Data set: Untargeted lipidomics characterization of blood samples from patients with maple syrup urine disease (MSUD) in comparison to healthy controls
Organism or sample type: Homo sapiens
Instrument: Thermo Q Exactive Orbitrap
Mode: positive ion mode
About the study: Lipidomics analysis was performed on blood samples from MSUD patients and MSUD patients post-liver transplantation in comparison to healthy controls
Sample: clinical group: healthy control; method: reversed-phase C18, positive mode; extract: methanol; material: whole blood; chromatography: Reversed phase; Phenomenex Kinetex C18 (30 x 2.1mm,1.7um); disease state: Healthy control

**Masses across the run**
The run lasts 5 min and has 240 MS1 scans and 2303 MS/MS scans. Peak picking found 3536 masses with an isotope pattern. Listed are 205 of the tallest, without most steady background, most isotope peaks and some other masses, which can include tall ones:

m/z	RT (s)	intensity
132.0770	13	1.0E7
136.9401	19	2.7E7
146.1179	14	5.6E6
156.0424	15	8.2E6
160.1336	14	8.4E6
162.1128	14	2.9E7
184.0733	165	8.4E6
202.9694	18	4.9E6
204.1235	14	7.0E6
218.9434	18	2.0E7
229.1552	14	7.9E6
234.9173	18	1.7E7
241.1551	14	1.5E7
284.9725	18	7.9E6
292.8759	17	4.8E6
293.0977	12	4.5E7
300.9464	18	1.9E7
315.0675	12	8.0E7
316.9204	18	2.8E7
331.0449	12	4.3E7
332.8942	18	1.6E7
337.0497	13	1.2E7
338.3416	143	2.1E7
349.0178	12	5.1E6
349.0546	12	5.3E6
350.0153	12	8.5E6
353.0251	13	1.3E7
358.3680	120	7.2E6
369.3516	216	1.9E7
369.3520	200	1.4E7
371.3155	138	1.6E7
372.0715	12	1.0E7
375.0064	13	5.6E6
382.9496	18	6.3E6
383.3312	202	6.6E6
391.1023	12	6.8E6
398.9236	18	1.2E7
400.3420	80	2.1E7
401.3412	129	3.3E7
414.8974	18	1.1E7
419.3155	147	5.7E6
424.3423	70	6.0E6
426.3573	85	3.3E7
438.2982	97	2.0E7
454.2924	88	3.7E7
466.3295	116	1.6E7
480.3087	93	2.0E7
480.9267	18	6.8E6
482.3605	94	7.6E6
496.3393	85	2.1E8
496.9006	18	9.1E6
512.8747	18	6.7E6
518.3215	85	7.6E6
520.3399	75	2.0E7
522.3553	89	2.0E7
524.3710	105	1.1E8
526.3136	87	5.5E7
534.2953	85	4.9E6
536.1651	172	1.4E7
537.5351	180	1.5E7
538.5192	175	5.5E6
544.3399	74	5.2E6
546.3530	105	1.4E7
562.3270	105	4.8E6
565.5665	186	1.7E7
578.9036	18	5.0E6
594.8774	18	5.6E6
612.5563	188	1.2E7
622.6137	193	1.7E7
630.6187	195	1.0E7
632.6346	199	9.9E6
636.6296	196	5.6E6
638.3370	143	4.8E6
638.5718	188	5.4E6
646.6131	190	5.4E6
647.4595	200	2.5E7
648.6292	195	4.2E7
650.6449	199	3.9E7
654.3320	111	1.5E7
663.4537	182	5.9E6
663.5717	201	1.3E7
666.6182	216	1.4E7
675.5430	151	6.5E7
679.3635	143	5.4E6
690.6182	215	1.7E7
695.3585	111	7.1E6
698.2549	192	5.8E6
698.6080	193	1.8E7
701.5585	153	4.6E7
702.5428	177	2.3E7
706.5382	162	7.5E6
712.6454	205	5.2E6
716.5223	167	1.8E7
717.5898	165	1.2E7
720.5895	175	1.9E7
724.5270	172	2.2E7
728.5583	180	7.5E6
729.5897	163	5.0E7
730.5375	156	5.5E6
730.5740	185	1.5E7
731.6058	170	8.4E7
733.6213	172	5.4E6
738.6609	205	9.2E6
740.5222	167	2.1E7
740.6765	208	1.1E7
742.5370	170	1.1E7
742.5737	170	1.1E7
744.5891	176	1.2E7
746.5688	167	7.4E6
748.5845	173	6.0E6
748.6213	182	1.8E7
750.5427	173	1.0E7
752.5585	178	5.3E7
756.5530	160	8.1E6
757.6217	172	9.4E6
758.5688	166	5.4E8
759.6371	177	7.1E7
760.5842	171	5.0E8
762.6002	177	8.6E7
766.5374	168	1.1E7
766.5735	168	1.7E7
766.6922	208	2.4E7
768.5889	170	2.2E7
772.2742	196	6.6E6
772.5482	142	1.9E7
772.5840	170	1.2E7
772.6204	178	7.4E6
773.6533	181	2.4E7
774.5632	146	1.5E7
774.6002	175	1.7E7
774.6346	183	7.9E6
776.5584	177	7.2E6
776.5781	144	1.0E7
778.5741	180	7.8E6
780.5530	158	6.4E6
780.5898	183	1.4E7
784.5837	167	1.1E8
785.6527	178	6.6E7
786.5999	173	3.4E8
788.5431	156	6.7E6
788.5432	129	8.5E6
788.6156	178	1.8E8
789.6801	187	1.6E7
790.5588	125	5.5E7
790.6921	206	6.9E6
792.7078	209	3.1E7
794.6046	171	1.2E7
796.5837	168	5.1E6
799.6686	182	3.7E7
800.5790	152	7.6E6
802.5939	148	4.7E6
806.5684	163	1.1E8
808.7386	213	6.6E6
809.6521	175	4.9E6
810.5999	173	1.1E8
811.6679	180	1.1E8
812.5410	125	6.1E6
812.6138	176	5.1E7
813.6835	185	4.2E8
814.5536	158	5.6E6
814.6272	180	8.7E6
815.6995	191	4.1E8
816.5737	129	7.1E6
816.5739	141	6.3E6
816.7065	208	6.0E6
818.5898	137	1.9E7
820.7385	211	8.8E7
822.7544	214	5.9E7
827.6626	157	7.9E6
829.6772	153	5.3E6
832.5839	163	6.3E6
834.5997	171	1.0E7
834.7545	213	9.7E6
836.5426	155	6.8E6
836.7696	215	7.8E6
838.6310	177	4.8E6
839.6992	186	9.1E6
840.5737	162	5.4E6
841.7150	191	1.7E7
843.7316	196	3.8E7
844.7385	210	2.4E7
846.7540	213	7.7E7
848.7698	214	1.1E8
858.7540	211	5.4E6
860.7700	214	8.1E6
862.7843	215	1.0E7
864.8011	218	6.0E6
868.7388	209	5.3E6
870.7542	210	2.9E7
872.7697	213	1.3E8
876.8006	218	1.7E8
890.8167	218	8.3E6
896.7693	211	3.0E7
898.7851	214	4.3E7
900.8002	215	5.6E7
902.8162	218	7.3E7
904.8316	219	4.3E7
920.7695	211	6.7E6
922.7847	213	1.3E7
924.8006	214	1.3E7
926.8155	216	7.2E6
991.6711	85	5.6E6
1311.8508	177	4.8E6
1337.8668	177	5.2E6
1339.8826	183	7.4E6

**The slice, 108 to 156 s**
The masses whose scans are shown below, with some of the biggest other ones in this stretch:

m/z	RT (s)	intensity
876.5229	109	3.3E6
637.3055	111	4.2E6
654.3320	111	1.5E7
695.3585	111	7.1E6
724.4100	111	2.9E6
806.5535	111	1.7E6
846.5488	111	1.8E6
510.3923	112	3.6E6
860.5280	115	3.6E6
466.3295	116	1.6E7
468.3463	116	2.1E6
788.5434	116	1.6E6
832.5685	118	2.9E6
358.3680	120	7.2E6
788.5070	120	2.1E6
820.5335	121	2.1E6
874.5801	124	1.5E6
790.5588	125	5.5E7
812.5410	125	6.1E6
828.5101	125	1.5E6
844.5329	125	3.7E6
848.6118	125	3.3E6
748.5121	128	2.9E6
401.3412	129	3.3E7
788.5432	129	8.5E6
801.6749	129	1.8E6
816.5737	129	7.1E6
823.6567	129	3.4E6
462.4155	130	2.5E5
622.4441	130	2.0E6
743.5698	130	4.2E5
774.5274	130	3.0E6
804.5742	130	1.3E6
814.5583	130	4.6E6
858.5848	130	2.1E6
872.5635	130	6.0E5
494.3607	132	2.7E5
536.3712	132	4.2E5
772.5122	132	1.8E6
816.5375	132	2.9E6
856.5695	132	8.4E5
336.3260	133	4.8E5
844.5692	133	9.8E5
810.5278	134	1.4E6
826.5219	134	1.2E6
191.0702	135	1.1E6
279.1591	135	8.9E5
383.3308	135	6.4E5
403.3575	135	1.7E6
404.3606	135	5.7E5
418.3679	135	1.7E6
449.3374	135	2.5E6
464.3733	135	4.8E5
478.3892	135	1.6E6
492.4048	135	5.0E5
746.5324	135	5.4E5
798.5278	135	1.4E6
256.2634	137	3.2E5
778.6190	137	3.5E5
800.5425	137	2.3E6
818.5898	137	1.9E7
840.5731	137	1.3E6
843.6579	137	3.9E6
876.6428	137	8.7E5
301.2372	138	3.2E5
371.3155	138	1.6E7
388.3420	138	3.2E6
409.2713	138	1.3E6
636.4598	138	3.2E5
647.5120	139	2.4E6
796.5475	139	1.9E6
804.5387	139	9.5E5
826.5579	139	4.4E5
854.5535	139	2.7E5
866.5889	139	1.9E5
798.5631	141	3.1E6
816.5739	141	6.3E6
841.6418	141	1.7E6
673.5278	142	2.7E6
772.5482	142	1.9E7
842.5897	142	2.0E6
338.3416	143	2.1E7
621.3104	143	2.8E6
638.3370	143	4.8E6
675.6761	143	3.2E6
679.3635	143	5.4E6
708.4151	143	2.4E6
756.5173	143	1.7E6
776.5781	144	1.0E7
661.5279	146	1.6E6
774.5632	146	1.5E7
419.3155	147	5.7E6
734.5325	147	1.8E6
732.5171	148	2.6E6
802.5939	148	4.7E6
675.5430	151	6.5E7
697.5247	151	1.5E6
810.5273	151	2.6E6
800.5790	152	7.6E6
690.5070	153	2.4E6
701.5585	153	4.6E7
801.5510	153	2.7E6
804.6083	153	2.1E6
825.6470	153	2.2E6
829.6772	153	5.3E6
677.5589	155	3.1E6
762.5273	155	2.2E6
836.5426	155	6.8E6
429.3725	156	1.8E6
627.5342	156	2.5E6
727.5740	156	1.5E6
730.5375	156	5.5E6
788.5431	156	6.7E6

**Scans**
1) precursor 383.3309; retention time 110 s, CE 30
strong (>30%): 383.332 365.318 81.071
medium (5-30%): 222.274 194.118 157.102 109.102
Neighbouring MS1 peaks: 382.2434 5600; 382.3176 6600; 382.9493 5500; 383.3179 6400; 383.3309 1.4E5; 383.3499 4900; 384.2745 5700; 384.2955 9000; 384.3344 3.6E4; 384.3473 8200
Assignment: The ion is C27H43O+.
Peaks:
- 383.332 C27H43O+ precursor
- 157.102 C12H13+
- 109.102 C8H13+
- 81.071 C6H9+
Chance of each structure:
- 0.30 7-Oxocholesterol, CC(C)CCCC(C)C1CCC2C3C(=O)C=C4CC(O)CCC4(C)C3CCC12C as [M+H-H2O]+
- 0.07 alfacalcidol, C=C1C(=CC=C2CCCC3(C)C2CCC3C(C)CCCC(C)C)CC(O)CC1O as [M+H-H2O]+
- 0.06 CC(C)CCCC(C)C1CCC2C3=CC=C4CC(O)CCC4(C)C3=CCC21C as [M+H]+
- 0.57 not listed

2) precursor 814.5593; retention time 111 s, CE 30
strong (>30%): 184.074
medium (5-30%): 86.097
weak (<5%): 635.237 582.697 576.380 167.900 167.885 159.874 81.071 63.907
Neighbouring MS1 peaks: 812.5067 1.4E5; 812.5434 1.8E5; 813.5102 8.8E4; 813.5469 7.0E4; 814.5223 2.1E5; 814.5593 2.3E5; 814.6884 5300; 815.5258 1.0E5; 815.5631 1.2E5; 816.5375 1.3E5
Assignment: Ion formula probably C44H81NO10P+.
Peaks:
- 184.074 C5H15NO4P+
- 86.097 C5H12N+
Chance of each structure:
- 0.17 p-isopgf2-pc, CCCCCCCCCCCCCCCC(=O)OCC(COP(=O)([O-])OCC[N+](C)(C)C)OC(=O)CCCC=CCC1C(O)CC(O)C1C=CC(O)CCCCC as [M+H-H2O]+
- 0.08 CCCCCCCCCCCCCCC=COCC(COP(=O)([O-])OCC[N+](C)(C)C)OC(=O)CCCC=CCC1C(O)CC(=O)C1C=CC(O)CCCCC as [M+H]+
- 0.05 CCCCCCCCCCCCCCC=COCC(COP(=O)([O-])OCC[N+](C)(C)C)OC(=O)CCCC=CCC1C(=O)CC(O)C1C=CC(O)CCCCC as [M+H]+
- 0.70 not listed

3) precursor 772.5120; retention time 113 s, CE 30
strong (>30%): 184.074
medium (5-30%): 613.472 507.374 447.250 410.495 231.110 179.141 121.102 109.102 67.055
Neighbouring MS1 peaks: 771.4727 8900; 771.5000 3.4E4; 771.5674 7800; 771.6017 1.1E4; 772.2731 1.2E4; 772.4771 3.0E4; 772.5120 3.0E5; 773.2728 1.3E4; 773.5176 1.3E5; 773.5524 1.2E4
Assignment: Likely the lipid PS 35:3 (C41H74NO10P, [M+H]+).
Peaks:
- 184.074 C5H15NO4P+
- 121.102 C9H13+
- 109.102 C8H13+
- 67.055 C5H7+

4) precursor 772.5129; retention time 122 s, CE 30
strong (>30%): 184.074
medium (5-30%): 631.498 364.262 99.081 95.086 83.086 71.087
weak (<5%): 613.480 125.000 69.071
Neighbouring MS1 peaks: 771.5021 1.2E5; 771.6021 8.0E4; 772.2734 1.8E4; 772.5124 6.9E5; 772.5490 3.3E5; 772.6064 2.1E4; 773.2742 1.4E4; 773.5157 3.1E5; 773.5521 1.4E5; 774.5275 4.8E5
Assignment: Ion formula probably C41H75NO10P+. This scan alone may not settle the call.
Peaks:
- 631.498 C39H67O6+
- 613.480 C39H66O3P+
- 364.262 C18H39NO4P+
- 184.074 C5H15NO4P+
- 125.000 C2H6O4P+
- 99.081 C6H11O+
- 95.086 C7H11+
- 83.086 C6H11+
- 71.087 C5H11+
- 69.071 C5H9+

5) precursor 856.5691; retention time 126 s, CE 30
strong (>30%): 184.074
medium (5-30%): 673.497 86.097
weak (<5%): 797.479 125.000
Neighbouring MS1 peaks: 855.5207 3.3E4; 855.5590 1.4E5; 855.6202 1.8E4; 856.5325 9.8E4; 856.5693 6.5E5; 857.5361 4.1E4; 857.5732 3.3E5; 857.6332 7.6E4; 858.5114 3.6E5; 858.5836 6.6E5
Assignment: Ion formula probably C44H84NNaO11P+. This ion alone may not settle the call.
Peaks:
- 86.097 C5H12N+

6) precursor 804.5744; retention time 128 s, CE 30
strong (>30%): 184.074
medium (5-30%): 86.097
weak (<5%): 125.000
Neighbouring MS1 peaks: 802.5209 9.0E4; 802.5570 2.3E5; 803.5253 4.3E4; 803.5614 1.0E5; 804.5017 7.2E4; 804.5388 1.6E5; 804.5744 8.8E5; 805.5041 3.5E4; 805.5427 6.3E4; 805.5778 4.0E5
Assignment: Ion formula probably C43H83NO10P+.
Peaks:
- 184.074 C5H15NO4P+
- 86.097 C5H12N+

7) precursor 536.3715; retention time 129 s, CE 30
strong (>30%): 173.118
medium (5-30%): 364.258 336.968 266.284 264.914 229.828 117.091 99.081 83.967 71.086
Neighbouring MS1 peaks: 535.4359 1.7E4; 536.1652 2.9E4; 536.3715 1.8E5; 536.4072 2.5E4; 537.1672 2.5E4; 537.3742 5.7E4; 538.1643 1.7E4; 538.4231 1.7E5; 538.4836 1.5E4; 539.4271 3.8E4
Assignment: Ion formula probably C27H55NO7P+. Class: Glycerophospholipids.
Peaks:
- 173.118 C9H17O3+
- 117.091 C6H13O2+
- 99.081 C6H11O+
- 71.086 C5H11+

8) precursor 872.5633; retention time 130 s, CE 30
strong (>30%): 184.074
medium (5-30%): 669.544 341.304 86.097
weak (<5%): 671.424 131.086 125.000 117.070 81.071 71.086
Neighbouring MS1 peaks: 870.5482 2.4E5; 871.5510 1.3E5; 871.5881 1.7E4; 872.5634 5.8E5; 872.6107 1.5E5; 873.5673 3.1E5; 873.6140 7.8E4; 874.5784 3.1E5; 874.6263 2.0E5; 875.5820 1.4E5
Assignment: Ion C46H83NO12P+, likely [M+H]+ of C46H82NO12P; structure open. This scan alone may not settle the call.
Peaks:
- 184.074 C5H15NO4P+
- 86.097 C5H12N+
- 71.086 C5H11+

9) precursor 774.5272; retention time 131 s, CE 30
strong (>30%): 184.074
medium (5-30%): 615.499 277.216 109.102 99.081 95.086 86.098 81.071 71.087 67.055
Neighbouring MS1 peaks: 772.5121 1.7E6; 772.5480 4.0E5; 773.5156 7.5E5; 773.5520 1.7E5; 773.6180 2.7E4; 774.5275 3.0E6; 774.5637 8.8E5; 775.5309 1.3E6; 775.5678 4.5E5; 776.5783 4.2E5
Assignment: Ion C41H77NO10P+, likely [M+H]+ of C41H76NO10P; structure open.
Peaks:
- 184.074 C5H15NO4P+
- 109.102 C8H13+
- 99.081 C6H11O+
- 95.086 C7H11+
- 86.098 C5H12N+
- 81.071 C6H9+
- 71.087 C5H11+
- 67.055 C5H7+

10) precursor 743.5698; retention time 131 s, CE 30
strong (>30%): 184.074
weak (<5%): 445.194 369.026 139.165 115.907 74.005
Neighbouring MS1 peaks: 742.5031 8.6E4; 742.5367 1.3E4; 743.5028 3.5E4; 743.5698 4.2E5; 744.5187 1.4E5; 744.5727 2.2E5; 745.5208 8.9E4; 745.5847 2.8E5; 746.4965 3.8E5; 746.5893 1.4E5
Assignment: Ion C41H80N2O7P+, likely [M+H]+ of C41H79N2O7P; structure open.
Peaks:
- 184.074 C5H15NO4P+

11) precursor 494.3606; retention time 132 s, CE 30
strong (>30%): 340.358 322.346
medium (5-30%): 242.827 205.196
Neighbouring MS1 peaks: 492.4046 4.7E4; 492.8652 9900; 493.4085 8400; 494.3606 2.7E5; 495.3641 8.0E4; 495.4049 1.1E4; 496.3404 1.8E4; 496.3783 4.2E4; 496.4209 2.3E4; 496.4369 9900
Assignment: The ion is C25H53NO6P+. This scan alone may not settle the call.

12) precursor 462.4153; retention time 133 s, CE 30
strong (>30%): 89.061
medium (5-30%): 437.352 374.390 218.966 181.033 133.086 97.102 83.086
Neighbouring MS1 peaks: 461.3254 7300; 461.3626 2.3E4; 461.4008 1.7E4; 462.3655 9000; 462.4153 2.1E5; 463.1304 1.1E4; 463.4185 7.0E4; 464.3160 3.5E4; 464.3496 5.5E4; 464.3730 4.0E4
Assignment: Ion formula probably C26H56NO5+.
Peaks:
- 97.102 C7H13+
- 83.086 C6H11+
Chance of each structure for C26H52O5 [M+NH4]+:
- 0.43 2-[2-[2-(2-octadec-9-enoxyethoxy)ethoxy]ethoxy]ethanol, CCCCCCCCC=CCCCCCCCCOCCOCCOCCOCCO
- 0.57 not listed

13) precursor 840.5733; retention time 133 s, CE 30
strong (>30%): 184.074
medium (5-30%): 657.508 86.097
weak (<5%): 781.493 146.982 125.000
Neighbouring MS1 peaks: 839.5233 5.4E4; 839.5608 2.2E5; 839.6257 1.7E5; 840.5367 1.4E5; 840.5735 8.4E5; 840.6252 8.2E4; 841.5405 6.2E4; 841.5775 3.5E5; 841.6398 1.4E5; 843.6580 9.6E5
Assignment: Ion formula probably C44H84NNaO10P+. This ion alone may not settle the call.
Peaks:
- 86.097 C5H12N+

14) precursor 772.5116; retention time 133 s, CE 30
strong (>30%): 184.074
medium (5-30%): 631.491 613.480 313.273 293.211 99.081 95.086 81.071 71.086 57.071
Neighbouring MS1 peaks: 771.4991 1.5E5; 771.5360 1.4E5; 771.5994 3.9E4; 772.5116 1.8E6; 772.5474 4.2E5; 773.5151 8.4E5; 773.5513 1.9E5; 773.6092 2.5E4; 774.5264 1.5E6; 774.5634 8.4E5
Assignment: Ion formula probably C41H75NO10P+.
Peaks:
- 631.491 C39H68O4P+
- 613.480 C39H66O3P+
- 184.074 C5H15NO4P+
- 99.081 C6H11O+
- 95.086 C7H11+
- 81.071 C6H9+
- 71.086 C5H11+
- 57.071 C4H9+

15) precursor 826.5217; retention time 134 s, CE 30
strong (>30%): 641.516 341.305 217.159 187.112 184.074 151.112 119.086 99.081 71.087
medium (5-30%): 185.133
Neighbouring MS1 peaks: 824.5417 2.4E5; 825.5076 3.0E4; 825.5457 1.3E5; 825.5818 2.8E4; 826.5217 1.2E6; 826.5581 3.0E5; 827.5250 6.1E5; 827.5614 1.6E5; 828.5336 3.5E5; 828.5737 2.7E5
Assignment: Likely the lipid PS 38:5;O (C44H76NO11P, [M+H]+).
Peaks:
- 217.159 C15H21O+
- 185.133 C14H17+
- 184.074 C5H15NO4P+
- 151.112 C10H15O+
- 119.086 C9H11+
- 99.081 C6H11O+
- 71.087 C5H11+

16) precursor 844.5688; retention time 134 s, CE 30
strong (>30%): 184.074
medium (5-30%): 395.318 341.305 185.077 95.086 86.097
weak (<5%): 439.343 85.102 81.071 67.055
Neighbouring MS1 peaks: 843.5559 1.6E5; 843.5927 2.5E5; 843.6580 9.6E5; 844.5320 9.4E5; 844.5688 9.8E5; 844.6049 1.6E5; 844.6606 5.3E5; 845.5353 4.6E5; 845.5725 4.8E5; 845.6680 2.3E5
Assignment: Ion formula probably C45H83NO11P+. The spectrum may be mixed.
Peaks:
- 395.318 C24H43O4+
- 184.074 C5H15NO4P+
- 95.086 C7H11+
- 86.097 C5H12N+
- 85.102 C6H13+
- 81.071 C6H9+
- 67.055 C5H7+

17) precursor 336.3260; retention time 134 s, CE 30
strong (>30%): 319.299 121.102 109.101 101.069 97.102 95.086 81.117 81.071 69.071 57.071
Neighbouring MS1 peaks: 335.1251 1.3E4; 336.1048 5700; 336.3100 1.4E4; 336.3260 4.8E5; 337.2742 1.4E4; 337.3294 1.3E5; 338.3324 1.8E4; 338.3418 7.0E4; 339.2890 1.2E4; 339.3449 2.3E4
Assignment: Ion formula probably C22H42NO+.
Peaks:
- 121.102 C9H13+
- 109.101 C8H13+
- 97.102 C7H13+
- 95.086 C7H11+
- 81.071 C6H9+
- 69.071 C5H9+
- 57.071 C4H9+

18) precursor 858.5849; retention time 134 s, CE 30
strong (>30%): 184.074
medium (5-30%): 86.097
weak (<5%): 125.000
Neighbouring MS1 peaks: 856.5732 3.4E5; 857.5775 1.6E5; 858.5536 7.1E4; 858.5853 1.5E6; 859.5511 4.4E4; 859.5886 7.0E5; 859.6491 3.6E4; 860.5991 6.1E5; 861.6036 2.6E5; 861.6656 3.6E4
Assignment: Ion formula probably C46H85NO11P+.
Peaks:
- 184.074 C5H15NO4P+
- 86.097 C5H12N+

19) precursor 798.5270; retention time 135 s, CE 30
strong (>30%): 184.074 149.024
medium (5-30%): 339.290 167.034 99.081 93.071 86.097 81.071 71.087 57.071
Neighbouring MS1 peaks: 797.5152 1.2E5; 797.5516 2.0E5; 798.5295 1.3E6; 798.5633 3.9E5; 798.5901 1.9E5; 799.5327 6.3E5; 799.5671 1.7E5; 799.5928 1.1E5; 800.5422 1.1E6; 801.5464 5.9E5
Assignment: Likely the lipid PS 37:4 (C43H76NO10P, [M+H]+).
Peaks:
- 339.290 C21H39O3+
- 184.074 C5H15NO4P+
- 167.034 C8H7O4+
- 149.024 C8H5O3+
- 99.081 C6H11O+
- 93.071 C7H9+
- 86.097 C5H12N+
- 81.071 C6H9+
- 71.087 C5H11+
- 57.071 C4H9+

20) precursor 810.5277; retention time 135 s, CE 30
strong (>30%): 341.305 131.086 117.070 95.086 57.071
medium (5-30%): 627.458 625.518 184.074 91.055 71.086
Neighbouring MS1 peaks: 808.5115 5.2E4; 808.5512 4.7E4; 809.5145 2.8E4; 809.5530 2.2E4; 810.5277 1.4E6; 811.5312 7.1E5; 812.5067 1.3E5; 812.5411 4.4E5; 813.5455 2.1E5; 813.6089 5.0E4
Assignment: The ion is C42H78NNaO10P+. Class: Glycerophospholipids. This ion alone may not settle the call.
Peaks:
- 131.086 C10H11+
- 117.070 C9H9+
- 95.086 C7H11+
- 91.055 C7H7+
- 71.086 C5H11+
- 57.071 C4H9+

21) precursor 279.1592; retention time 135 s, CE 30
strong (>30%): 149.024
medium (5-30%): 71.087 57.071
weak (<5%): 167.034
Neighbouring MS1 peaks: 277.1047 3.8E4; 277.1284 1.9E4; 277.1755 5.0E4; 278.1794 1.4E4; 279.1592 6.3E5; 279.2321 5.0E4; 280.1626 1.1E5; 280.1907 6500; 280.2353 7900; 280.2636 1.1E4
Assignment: Tentatively MEHP, CCCCC(CC)COC(=O)c1ccccc1C(=O)O or a related isomer (C16H22O4, [M+H]+). Class: Benzene and substituted derivatives.
Peaks:
- 149.024 C8H5O3+
- 71.087 C5H11+
- 57.071 C4H9+
Chance of each structure for C16H22O4 [M+H]+:
- 0.50 MEHP, CCCCC(CC)COC(=O)c1ccccc1C(=O)O
- 0.04 Octyl hydrogen phthalate, CCCCCCCCOC(=O)c1ccccc1C(=O)O
- 0.46 not listed

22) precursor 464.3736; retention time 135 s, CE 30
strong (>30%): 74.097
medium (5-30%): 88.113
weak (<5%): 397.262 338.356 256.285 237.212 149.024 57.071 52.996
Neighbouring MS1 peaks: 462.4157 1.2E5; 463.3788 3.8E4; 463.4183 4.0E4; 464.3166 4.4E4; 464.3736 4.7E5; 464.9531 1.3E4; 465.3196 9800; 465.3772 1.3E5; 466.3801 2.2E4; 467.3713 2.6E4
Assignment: Ion formula probably C28H50NO4+.
Peaks:
- 88.113 C5H14N+
- 74.097 C4H12N+

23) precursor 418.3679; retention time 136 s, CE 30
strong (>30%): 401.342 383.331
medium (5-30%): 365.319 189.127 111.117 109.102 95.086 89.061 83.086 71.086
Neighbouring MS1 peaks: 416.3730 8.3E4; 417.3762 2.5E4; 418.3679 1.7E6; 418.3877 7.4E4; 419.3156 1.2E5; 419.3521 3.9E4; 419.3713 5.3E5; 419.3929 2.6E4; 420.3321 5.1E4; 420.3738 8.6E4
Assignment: The ion is C27H48NO2+. This scan alone may not settle the call.

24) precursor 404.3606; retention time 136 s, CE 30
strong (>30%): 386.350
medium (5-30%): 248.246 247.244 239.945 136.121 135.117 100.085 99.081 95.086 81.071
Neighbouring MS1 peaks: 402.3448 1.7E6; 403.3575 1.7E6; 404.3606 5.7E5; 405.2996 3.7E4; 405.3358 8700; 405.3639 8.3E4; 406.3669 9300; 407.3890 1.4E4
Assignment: Unknown.

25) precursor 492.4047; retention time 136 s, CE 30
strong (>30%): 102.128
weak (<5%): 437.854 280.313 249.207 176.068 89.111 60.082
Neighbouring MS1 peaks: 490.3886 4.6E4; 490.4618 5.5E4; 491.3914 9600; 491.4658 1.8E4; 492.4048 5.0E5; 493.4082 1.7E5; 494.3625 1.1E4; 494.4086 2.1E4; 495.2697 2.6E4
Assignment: Ion formula probably C30H54NO4+.
Peaks:
- 102.128 C6H16N+

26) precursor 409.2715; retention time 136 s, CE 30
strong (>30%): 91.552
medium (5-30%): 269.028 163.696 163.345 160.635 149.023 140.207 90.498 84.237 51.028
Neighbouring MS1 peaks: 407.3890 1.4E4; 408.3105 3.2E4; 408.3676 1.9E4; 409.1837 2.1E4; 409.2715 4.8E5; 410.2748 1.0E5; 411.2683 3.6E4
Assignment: The ion is C22H42KO4+. This ion alone may not settle the call. Much of the strong signal is not assigned to this ion.

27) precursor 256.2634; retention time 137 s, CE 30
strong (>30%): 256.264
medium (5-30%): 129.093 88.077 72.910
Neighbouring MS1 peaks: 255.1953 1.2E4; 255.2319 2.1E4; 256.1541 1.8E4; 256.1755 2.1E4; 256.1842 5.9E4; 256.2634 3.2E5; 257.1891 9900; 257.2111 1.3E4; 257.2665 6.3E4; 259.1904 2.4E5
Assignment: Ion formula probably C16H34NO+.

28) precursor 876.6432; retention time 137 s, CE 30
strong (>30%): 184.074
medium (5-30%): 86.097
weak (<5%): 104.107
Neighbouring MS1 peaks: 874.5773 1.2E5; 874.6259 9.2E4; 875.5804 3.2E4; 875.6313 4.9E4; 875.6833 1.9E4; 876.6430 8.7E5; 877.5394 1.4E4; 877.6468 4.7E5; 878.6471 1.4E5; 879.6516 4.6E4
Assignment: Ion formula probably C51H91NO8P+.
Peaks:
- 184.074 C5H15NO4P+
- 86.097 C5H12N+

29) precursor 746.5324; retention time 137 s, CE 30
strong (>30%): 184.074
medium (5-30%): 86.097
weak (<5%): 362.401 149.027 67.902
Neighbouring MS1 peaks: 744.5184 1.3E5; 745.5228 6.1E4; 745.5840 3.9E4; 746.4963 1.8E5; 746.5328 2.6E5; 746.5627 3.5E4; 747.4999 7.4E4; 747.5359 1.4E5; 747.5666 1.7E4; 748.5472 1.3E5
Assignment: Likely the lipid PC 32:2;O (C40H76NO9P, [M+H]+).
Peaks:
- 184.074 C5H15NO4P+
- 86.097 C5H12N+

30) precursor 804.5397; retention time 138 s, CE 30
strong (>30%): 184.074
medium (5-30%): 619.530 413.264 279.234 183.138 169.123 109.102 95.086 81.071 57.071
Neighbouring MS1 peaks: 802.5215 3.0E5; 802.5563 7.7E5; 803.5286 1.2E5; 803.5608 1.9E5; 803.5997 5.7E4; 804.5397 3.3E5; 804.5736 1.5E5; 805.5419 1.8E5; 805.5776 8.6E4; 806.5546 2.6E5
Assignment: Not annotated.

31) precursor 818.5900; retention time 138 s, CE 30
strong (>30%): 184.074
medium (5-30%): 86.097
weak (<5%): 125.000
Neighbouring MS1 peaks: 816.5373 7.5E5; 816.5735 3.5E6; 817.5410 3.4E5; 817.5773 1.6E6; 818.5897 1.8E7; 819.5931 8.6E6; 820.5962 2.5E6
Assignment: The ion is C44H85NO10P+.
Peaks:
- 86.097 C5H12N+

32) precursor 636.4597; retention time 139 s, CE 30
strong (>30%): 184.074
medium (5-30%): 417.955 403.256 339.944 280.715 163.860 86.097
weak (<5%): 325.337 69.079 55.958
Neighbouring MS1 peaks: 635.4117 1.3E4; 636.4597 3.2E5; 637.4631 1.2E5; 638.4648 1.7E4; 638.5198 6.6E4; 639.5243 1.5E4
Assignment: Level 3: PC 25:0 | C33H66NO8P | [M+H]+. Only the total of carbons and double bonds is known.
Peaks:
- 184.074 C5H15NO4P+
- 86.097 C5H12N+

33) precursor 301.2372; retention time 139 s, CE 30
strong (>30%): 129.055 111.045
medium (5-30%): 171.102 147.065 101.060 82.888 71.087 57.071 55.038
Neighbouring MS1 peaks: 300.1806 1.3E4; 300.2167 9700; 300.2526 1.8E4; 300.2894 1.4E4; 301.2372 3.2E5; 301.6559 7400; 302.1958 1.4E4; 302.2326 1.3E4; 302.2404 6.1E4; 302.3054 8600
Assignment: Ion C17H33O4+, likely [M+H]+ of C17H32O4; structure open.
Peaks:
- 171.102 C9H15O3+
- 147.065 C6H11O4+
- 129.055 C6H9O3+
- 111.045 C6H7O2+
- 101.060 C5H9O2+
- 71.087 C5H11+
- 57.071 C4H9+
Chance of each structure for C17H32O4 [M+H]+:
- 0.09 6-O-octan-2-yl 1-O-propyl hexanedioate, CCCCCCC(C)OC(=O)CCCCC(=O)OCCC
- 0.08 6-O-(2-ethylhexyl) 1-O-propyl hexanedioate, CCCCC(CC)COC(=O)CCCCC(=O)OCCC
- 0.05 6-O-octyl 1-O-propyl hexanedioate, CCCCCCCCOC(=O)CCCCC(=O)OCCC
- 0.78 not listed

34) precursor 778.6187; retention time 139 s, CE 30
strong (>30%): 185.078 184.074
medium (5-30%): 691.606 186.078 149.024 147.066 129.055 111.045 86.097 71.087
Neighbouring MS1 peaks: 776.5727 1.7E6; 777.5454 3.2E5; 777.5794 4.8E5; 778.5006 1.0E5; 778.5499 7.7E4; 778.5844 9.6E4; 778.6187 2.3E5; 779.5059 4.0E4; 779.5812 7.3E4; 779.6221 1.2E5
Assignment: No annotation. The spectrum may be mixed.

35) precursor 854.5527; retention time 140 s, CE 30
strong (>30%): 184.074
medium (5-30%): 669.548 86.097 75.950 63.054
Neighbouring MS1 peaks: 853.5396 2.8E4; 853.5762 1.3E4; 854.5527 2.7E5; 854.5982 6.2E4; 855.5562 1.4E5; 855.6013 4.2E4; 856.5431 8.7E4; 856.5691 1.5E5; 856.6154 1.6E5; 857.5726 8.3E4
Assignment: Tentatively PC(18:4(6Z,9Z,12Z,15Z)/PGF1alpha), CCC=CCC=CCC=CCC=CCCCCC(=O)OCC(COP(=O)([O-])OCC[N+](C)(C)C)OC(=O)CCCCCCC1C(O)CC(O)C1C=CC(O)CCCCC or a related isomer (C46H80NO11P, [M+H]+).
Peaks:
- 184.074 C5H15NO4P+
- 86.097 C5H12N+
Chance of each structure for C46H80NO11P [M+H]+:
- 0.24 PC(18:4(6Z,9Z,12Z,15Z)/PGF1alpha), CCC=CCC=CCC=CCC=CCCCCC(=O)OCC(COP(=O)([O-])OCC[N+](C)(C)C)OC(=O)CCCCCCC1C(O)CC(O)C1C=CC(O)CCCCC
- 0.04 CCC=CCC(O)C=CC1C2CC(OO2)C1CC=CCCCC(=O)OC(COC(=O)CCCCCCCC=CCCCCCCCC)COP(=O)([O-])OCC[N+](C)(C)C
- 0.72 not listed

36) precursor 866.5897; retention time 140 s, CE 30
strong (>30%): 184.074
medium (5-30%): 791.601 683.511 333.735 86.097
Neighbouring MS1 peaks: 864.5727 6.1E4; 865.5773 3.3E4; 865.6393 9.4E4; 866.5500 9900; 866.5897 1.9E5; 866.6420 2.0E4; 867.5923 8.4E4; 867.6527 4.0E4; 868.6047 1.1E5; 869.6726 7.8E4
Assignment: Tentatively PC(DiMe(11,3)/DiMe(9,5)), CCCCCc1oc(CCCCCCCCC(=O)OC(COC(=O)CCCCCCCCCCc2oc(CCC)c(C)c2C)COP(=O)(O)OCC[N+](C)(C)C)c(C)c1C or a related isomer (C48H85NO10P, [M]+).
Peaks:
- 791.601 C47H84O7P+
- 184.074 C5H15NO4P+
- 86.097 C5H12N+

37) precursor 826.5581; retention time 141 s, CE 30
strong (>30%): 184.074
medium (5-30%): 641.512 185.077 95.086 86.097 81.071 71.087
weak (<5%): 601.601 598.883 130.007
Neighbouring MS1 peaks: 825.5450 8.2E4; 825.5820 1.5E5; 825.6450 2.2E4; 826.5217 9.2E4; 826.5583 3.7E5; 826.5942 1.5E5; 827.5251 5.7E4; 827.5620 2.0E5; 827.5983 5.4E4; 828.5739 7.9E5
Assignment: Ion formula probably C43H82NNaO10P+. This ion alone may not settle the call.
Peaks:
- 641.512 C41H70O3P+
- 95.086 C7H11+
- 86.097 C5H12N+
- 81.071 C6H9+
- 71.087 C5H11+

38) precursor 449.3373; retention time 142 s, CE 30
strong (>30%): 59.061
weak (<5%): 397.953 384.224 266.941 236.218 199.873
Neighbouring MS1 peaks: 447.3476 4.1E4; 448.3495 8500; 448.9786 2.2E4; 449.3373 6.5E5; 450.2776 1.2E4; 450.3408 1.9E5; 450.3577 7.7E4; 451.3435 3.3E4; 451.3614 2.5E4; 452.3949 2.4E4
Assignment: Ion formula probably C26H45N2O4+.
Peaks:
- 59.061 C2H7N2+

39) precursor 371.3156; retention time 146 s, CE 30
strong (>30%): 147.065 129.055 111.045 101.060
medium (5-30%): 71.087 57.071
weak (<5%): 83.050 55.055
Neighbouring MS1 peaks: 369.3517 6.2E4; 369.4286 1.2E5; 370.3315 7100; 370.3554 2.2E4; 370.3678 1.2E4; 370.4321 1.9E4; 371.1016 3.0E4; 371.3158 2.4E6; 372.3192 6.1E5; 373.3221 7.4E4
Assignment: Appears at about the same time as scan 26, and the two masses fit one molecule, C22H42O4, as [M+K]+ there and [M+H]+ here. Level 2: Di(2-ethylhexyl) adipate | C22H42O4 | [M+H]+ | CCCCC(CC)COC(=O)CCCCC(=O)OCC(CC)CCCC.
Peaks:
- 147.065 C6H11O4+
- 129.055 C6H9O3+
- 111.045 C6H7O2+
- 101.060 C5H9O2+
- 83.050 C5H7O+
- 71.087 C5H11+
- 57.071 C4H9+ (piece *CCCC)
- 55.055 C4H7+

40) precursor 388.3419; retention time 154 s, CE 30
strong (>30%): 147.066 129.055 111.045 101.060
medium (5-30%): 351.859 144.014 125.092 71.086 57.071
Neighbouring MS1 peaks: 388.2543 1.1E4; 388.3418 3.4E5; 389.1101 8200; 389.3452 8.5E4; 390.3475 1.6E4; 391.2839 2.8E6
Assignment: Elutes with scan 39, and the two masses fit one molecule, C22H42O4, as [M+H]+ there and [M+NH4]+ here. So this ion is probably C22H46NO4+.
Peaks:
- 147.066 C6H11O4+
- 129.055 C6H9O3+
- 111.045 C6H7O2+
- 101.060 C5H9O2+
- 71.086 C5H11+
- 57.071 C4H9+

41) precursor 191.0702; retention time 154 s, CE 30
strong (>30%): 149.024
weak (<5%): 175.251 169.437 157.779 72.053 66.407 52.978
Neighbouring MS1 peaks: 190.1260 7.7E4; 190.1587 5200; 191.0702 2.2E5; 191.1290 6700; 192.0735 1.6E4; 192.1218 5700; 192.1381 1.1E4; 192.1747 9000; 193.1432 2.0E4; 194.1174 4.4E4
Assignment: The ion is C11H11O3+. This scan alone may not settle the call.
Peaks:
- 149.024 C8H5O3+
Chance of each structure for C11H12O4 [M+H-H2O]+:
- 0.36 2-propoxycarbonylbenzoic acid, CCCOC(=O)c1ccccc1C(=O)O
- 0.64 not listed

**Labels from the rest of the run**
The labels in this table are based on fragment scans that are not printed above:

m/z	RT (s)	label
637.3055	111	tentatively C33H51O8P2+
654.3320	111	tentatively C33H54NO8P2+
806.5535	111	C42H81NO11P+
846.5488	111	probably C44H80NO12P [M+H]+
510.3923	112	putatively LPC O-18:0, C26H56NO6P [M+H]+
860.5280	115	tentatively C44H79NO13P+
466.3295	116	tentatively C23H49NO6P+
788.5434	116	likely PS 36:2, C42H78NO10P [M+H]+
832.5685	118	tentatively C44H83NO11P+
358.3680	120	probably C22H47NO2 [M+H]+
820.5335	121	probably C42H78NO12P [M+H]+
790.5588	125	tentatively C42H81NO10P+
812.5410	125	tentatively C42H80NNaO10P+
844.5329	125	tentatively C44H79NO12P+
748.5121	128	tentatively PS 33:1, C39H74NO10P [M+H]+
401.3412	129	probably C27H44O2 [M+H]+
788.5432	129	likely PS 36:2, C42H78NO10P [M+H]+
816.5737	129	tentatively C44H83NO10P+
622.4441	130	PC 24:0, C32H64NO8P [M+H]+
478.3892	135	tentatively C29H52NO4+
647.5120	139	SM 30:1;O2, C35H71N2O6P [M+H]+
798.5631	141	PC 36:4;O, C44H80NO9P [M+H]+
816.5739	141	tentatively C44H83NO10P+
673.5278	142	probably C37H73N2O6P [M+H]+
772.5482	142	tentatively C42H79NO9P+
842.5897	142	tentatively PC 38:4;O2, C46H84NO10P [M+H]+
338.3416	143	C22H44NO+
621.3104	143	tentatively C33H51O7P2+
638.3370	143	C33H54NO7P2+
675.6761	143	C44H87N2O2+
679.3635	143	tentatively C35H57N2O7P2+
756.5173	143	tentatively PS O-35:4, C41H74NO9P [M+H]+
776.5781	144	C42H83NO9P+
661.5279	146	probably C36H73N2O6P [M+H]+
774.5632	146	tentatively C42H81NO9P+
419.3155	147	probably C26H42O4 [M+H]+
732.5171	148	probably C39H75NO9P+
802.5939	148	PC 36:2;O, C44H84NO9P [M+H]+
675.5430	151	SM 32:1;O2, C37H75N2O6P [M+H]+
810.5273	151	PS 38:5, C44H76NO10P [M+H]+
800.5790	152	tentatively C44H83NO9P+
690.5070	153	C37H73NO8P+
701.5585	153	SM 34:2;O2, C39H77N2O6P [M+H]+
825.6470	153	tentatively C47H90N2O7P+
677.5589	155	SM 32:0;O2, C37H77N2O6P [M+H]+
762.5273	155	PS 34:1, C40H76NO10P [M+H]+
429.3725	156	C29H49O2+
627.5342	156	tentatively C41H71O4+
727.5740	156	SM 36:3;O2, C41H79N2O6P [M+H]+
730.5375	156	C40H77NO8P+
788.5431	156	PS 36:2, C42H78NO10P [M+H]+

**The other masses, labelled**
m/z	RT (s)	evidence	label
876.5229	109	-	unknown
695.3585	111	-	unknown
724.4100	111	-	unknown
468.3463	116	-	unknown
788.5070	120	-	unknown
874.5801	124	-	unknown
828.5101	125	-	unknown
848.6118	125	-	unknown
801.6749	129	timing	probably [2M+H]+ of the molecule that gives 401.3412 (C27H44O2)
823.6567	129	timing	probably [2M+Na]+ of the molecule that gives 401.3412 (C27H44O2)
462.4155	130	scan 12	tentatively C26H56NO5+
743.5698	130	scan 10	probably C41H79N2O7P [M+H]+
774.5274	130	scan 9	probably C41H76NO10P [M+H]+
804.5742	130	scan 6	tentatively C43H83NO10P+
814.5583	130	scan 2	tentatively C44H81NO10P+
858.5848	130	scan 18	tentatively C46H85NO11P+
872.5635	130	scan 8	probably C46H82NO12P [M+H]+
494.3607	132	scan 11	probably C25H53NO6P+
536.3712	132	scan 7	tentatively C27H55NO7P+
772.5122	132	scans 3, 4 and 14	likely PS 35:3, C41H74NO10P [M+H]+
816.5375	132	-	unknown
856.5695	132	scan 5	tentatively C44H84NNaO11P+
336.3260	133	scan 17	tentatively C22H42NO+
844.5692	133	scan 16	tentatively C45H83NO11P+ (the spectrum may be mixed)
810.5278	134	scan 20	probably C42H78NNaO10P+
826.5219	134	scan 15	likely PS 38:5;O, C44H76NO11P [M+H]+
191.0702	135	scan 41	probably C11H11O3+
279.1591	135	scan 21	tentatively MEHP or an isomer, C16H22O4 [M+H]+, usually a lab contaminant
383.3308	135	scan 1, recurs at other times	C27H43O+ (perhaps background, or a peak's tail)
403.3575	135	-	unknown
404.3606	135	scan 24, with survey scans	probably an isotope peak of 403.3575
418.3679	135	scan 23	probably C27H48NO2+
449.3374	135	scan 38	tentatively C26H45N2O4+
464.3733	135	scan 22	tentatively C28H50NO4+
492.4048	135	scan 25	tentatively C30H54NO4+
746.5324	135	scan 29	likely PC 32:2;O, C40H76NO9P [M+H]+
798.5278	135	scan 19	likely PS 37:4, C43H76NO10P [M+H]+
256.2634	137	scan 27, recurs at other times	tentatively C16H34NO+ (perhaps background, or a peak's tail)
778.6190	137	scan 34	unknown
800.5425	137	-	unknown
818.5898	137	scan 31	C44H85NO10P+
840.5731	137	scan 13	tentatively C44H84NNaO10P+
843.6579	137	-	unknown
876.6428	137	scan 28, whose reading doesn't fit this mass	unknown
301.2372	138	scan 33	probably C17H32O4 [M+H]+
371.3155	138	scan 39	putatively Di(2-ethylhexyl) adipate, C22H42O4 [M+H]+, usually a lab contaminant
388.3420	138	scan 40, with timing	probably [M+NH4]+ of the molecule that gives 371.3155 (putatively Di(2-ethylhexyl) adipate), usually a lab contaminant
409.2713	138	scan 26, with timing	probably [M+K]+ of the molecule that gives 371.3155 (putatively Di(2-ethylhexyl) adipate), usually a lab contaminant
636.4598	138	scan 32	PC 25:0, C33H66NO8P [M+H]+
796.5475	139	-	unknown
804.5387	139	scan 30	unknown
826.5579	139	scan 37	tentatively C43H82NNaO10P+
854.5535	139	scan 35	tentatively PC(18:4(6Z,9Z,12Z,15Z)/PGF1alpha) or an isomer, C46H80NO11P [M+H]+
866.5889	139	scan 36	tentatively PC(DiMe(11,3)/DiMe(9,5)) or an isomer, C48H85NO10P [M]+
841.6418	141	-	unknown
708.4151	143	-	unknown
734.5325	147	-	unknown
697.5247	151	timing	probably [M+Na]+ of the molecule that gives 675.5430 (SM 32:1;O2)
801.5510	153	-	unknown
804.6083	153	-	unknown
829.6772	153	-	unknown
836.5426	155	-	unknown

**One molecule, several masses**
- At 129 s, 3 masses probably come from one molecule, C27H44O2: 401.3412 [M+H]+, 801.6749 [2M+H]+ and 823.6567 [2M+Na]+.
- At 138 s, 3 masses probably come from one molecule, putatively Di(2-ethylhexyl) adipate (C22H42O4), usually a lab contaminant: 371.3155 [M+H]+, 388.3420 [M+NH4]+ and 409.2713 [M+K]+.
- At 151 s, 2 masses probably come from one molecule, SM 32:1;O2 (C37H75N2O6P): 675.5430 [M+H]+ and 697.5247 [M+Na]+.